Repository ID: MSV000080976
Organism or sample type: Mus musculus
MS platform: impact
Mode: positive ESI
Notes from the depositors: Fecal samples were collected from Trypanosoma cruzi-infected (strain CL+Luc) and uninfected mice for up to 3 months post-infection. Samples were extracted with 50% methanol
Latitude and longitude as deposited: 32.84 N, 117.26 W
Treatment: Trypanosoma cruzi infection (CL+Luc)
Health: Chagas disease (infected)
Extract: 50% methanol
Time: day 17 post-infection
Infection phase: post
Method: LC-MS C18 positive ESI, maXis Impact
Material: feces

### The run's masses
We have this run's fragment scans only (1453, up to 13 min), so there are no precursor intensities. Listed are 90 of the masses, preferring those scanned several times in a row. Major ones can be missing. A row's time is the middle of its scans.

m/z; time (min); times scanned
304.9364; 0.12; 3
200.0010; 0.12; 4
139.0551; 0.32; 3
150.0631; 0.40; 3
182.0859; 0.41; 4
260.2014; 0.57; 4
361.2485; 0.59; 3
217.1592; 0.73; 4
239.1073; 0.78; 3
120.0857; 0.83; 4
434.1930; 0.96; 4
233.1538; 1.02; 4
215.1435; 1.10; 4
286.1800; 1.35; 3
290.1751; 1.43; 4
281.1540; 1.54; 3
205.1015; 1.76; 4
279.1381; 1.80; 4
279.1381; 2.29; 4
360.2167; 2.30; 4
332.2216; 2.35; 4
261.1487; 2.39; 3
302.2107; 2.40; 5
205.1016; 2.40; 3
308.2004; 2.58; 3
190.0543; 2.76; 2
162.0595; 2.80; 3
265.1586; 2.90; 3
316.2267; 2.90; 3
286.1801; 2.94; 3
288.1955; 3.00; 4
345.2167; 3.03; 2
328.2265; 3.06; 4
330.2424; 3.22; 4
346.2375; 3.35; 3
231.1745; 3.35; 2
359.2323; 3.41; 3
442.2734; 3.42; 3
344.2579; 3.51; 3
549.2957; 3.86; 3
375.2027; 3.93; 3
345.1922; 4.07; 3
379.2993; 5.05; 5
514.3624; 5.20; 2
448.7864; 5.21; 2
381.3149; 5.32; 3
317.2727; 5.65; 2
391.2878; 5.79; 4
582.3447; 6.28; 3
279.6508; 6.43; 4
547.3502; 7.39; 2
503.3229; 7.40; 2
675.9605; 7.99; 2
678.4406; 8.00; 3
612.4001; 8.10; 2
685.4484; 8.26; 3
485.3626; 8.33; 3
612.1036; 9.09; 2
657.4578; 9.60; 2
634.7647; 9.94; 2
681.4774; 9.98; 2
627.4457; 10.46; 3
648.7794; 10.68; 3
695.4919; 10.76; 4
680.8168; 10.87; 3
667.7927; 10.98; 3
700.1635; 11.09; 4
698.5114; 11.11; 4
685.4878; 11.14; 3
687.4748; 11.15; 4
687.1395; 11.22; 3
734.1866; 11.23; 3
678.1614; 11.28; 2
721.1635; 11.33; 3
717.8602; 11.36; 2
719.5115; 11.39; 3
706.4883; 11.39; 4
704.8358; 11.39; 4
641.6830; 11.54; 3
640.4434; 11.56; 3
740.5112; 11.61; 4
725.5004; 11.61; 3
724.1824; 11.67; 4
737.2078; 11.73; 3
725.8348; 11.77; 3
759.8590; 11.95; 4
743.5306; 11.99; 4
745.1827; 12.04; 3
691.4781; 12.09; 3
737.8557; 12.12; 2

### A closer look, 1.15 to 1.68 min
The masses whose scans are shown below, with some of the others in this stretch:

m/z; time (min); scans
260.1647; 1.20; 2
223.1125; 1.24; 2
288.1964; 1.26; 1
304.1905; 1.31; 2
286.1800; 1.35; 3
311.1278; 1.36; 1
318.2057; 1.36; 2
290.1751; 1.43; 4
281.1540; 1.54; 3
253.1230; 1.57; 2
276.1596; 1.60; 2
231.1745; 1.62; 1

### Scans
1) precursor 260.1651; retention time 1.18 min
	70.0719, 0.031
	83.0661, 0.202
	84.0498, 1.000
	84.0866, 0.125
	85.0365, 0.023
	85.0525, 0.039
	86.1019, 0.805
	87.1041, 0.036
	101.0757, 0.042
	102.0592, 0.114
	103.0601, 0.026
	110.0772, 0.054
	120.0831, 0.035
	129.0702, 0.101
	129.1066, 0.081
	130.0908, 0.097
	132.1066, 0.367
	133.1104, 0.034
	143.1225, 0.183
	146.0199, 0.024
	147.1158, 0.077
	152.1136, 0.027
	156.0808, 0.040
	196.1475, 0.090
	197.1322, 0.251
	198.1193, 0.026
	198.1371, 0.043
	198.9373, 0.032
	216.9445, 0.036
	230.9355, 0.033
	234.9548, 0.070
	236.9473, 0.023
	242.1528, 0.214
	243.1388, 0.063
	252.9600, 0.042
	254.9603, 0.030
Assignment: Ion formula probably C11H22N3O4+. This scan alone may not settle the call. Some main peaks are unassigned, so the spectrum may be mixed.

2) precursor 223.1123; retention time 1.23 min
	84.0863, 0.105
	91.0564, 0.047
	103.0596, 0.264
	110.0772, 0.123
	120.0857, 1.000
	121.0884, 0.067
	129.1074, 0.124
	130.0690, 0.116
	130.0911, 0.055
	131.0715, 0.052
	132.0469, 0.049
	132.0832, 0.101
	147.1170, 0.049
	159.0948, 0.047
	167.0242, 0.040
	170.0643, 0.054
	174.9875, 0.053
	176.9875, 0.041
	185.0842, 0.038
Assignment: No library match. Formula candidates: C8H19N2O3S+, score 0.11.

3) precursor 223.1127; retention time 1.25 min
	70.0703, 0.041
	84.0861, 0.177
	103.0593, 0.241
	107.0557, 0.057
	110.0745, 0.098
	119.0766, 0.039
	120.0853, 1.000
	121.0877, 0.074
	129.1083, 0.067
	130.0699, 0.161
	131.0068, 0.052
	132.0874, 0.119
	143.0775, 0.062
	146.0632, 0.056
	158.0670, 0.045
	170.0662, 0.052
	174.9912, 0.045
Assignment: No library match. Formula candidates: C8H19N2O3S+, score 0.21.

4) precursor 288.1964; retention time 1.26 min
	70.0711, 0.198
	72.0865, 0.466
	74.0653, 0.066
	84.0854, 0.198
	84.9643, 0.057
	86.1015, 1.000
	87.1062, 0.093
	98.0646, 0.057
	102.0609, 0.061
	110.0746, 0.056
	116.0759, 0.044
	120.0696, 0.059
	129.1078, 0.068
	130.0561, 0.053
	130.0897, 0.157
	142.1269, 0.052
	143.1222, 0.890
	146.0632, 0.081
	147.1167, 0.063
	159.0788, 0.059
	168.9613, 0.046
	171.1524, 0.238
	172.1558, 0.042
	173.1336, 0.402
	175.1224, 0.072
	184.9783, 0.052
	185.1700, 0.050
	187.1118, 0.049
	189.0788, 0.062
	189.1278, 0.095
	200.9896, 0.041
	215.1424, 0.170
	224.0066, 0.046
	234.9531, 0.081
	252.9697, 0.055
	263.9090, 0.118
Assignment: Ion formula probably C13H26N3O4+. This scan alone may not settle the call. Some main peaks are unassigned, so the spectrum may be mixed.

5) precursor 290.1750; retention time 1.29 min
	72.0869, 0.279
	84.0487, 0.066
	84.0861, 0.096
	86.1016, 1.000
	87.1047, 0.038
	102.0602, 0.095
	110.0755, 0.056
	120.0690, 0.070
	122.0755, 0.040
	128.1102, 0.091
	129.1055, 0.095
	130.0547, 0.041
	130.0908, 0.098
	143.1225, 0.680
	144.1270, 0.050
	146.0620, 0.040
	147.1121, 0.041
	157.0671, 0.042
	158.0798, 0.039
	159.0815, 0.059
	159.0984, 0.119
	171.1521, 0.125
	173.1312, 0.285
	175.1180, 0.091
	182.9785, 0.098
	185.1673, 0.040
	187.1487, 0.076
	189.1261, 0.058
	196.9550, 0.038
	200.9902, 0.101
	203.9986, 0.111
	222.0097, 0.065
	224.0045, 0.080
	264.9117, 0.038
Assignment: Ion formula probably C12H24N3O5+. This scan alone may not settle the call. Some main peaks are unassigned, so the spectrum may be mixed.

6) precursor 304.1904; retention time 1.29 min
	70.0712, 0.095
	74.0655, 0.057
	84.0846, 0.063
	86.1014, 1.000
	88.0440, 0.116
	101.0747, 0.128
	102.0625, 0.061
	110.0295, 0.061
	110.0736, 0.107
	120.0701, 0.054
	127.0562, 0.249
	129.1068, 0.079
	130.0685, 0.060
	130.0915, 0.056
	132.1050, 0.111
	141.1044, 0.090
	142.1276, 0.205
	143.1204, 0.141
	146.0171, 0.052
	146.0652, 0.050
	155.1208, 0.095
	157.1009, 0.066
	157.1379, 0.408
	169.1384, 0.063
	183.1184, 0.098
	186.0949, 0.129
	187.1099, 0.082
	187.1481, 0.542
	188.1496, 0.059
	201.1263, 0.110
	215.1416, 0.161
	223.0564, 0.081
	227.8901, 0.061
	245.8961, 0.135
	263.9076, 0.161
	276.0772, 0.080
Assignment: Ion C13H26N3O5+, likely [M+H]+ of C13H25N3O5; structure open. Some main peaks are unassigned, so the spectrum may be mixed.

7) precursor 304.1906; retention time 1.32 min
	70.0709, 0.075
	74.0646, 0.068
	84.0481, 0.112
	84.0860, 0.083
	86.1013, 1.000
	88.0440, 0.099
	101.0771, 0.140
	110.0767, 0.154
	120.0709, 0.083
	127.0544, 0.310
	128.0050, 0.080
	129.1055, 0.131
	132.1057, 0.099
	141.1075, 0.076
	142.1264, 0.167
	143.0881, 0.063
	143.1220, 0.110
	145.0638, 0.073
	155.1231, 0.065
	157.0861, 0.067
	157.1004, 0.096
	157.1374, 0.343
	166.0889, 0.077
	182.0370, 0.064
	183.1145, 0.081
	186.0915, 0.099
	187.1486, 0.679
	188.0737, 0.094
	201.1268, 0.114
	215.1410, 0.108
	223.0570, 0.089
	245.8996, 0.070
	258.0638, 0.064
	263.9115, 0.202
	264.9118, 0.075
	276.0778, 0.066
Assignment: Ion C13H26N3O5+, likely [M+H]+ of C13H25N3O5; structure open. Some main peaks are unassigned, so the spectrum may be mixed.

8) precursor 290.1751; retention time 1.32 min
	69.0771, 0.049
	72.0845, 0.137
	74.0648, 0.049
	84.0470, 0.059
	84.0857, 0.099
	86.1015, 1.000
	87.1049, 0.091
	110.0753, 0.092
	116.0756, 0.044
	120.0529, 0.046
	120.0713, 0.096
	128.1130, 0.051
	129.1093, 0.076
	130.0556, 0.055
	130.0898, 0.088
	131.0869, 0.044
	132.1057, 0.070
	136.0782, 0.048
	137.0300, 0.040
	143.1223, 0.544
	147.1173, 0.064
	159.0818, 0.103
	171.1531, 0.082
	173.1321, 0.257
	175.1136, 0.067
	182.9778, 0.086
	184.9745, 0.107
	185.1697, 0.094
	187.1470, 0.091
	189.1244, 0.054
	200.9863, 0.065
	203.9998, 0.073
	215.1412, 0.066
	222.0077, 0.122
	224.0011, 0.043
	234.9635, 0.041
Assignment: Ion formula probably C12H24N3O5+. This scan alone may not settle the call. Some main peaks are unassigned, so the spectrum may be mixed.

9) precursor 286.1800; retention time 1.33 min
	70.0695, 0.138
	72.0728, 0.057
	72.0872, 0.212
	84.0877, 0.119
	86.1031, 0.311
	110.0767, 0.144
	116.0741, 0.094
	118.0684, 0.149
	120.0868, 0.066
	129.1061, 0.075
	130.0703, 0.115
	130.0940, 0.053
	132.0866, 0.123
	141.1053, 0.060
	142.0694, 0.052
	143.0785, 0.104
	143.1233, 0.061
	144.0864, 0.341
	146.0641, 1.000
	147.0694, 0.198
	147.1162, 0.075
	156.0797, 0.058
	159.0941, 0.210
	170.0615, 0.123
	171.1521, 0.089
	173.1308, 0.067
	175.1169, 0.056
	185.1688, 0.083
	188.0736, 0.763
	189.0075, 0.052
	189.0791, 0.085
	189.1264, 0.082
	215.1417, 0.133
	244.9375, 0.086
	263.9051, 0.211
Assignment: Ion formula probably C13H24N3O4+. Another ion of the same compound would help confirm this. Some main peaks are unassigned, so the spectrum may be mixed.

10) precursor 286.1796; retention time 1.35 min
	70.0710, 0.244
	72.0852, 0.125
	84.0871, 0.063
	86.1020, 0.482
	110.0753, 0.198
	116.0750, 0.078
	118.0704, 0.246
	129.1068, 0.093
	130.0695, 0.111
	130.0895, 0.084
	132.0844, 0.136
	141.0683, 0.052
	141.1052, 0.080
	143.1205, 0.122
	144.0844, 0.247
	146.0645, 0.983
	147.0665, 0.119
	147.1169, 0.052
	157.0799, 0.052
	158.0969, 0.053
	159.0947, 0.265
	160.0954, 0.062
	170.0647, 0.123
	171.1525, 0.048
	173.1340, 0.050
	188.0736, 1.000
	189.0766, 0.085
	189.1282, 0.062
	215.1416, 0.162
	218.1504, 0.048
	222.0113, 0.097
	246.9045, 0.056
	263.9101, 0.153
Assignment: Ion formula probably C13H24N3O4+. Another ion of the same compound would help confirm this. Some main peaks are unassigned, so the spectrum may be mixed.

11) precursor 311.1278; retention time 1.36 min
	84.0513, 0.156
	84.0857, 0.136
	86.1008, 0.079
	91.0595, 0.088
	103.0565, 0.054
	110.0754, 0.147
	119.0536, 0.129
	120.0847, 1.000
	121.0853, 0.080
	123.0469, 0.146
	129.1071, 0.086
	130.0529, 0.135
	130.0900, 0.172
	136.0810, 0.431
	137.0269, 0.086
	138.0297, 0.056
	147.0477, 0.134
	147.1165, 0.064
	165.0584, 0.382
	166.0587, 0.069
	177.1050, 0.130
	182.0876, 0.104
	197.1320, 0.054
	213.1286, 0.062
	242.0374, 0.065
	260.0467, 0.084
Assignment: Ion formula probably C14H19N2O6+. Some main peaks are unassigned, so the spectrum may be mixed.

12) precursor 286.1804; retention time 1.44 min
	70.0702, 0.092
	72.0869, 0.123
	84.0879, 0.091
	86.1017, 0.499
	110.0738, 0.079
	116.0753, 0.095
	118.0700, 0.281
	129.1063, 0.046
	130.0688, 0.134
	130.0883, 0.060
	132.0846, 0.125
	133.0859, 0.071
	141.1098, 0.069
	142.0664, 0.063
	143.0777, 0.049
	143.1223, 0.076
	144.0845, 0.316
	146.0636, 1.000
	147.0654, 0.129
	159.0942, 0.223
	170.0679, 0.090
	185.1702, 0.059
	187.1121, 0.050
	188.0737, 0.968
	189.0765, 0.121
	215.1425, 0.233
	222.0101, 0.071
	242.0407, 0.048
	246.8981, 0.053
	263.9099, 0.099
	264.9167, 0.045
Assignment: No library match. No confident formula.

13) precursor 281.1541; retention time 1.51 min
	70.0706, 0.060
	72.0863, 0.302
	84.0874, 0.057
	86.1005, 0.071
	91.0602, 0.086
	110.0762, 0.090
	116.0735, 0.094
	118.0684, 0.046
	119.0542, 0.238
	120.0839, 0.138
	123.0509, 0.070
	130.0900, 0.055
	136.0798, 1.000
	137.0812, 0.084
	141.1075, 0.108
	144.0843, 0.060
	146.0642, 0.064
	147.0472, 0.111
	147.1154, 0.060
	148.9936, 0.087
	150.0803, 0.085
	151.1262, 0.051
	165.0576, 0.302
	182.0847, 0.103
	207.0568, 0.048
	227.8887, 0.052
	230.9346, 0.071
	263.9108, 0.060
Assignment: Ion C14H21N2O4+, likely [M+H]+ of C14H20N2O4; structure open. Some main peaks are unassigned, so the spectrum may be mixed.

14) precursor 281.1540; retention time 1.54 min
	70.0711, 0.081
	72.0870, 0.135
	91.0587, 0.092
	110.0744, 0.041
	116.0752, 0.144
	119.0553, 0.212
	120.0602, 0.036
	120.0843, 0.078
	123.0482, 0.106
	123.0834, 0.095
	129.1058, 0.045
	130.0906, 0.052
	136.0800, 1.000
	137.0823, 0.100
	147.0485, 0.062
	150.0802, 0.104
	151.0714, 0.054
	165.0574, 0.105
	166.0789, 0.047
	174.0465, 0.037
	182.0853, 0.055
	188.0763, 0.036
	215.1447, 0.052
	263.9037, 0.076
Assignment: Ion C14H21N2O4+, likely [M+H]+ of C14H20N2O4; structure open. Some main peaks are unassigned, so the spectrum may be mixed.

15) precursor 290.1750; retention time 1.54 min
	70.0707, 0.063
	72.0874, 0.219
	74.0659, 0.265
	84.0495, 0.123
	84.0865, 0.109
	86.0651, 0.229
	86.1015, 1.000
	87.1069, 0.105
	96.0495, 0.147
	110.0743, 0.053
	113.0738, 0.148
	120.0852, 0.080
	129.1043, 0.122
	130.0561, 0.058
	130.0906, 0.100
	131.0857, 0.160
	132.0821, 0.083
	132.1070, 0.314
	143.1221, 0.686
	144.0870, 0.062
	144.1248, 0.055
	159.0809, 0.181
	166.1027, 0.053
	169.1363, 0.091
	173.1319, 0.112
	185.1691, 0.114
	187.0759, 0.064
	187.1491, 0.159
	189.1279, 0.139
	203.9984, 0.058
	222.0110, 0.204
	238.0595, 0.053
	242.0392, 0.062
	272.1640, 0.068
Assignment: Ion formula probably C12H24N3O5+. This scan alone may not settle the call. Some main peaks are unassigned, so the spectrum may be mixed.

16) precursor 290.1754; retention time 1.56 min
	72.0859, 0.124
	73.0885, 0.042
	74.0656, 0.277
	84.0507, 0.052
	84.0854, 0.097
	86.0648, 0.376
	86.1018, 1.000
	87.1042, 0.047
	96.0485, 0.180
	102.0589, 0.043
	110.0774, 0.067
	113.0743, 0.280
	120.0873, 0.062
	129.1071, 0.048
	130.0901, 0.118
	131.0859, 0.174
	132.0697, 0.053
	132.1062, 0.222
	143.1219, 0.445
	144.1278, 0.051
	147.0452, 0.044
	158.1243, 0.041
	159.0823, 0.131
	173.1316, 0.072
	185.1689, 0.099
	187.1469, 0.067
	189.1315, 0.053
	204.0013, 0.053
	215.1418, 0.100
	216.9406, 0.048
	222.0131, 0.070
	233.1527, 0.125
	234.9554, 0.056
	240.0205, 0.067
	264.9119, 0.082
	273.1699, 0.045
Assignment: Ion formula probably C12H24N3O5+. This scan alone may not settle the call. Some main peaks are unassigned, so the spectrum may be mixed.

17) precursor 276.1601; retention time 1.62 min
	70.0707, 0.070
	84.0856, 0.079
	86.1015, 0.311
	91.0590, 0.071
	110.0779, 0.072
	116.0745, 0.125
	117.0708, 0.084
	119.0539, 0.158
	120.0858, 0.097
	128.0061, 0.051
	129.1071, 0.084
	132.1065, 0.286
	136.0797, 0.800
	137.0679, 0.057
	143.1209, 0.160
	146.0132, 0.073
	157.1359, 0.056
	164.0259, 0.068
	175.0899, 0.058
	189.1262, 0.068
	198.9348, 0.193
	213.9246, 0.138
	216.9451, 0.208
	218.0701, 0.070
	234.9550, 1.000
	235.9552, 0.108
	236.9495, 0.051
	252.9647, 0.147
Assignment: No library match. No confident formula.

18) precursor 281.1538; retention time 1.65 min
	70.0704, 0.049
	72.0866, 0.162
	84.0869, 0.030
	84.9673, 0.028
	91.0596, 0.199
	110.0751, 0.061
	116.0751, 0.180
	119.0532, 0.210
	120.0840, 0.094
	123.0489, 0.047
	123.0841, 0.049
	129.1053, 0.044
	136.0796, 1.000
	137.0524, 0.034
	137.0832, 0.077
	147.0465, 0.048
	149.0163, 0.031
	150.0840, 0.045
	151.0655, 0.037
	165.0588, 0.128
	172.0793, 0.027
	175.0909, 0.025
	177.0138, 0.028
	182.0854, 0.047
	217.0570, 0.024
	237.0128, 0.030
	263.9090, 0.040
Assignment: Ion C14H21N2O4+, likely [M+H]+ of C14H20N2O4; structure open. Some main peaks are unassigned, so the spectrum may be mixed.

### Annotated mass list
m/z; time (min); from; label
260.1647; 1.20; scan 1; tentatively C11H22N3O4+ (the spectrum may be mixed)
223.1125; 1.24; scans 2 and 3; no label
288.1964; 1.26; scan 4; tentatively C13H26N3O4+ (the spectrum may be mixed)
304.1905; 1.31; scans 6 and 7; probably C13H25N3O5 [M+H]+ (the spectrum may be mixed)
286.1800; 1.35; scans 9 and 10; tentatively C13H24N3O4+ (the spectrum may be mixed)
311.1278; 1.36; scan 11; tentatively C14H19N2O6+ (the spectrum may be mixed)
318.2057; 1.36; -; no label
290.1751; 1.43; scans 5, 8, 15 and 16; tentatively C12H24N3O5+ (the spectrum may be mixed)
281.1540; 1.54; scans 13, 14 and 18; probably C14H20N2O4 [M+H]+ (the spectrum may be mixed)
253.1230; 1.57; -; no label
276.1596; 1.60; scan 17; no label
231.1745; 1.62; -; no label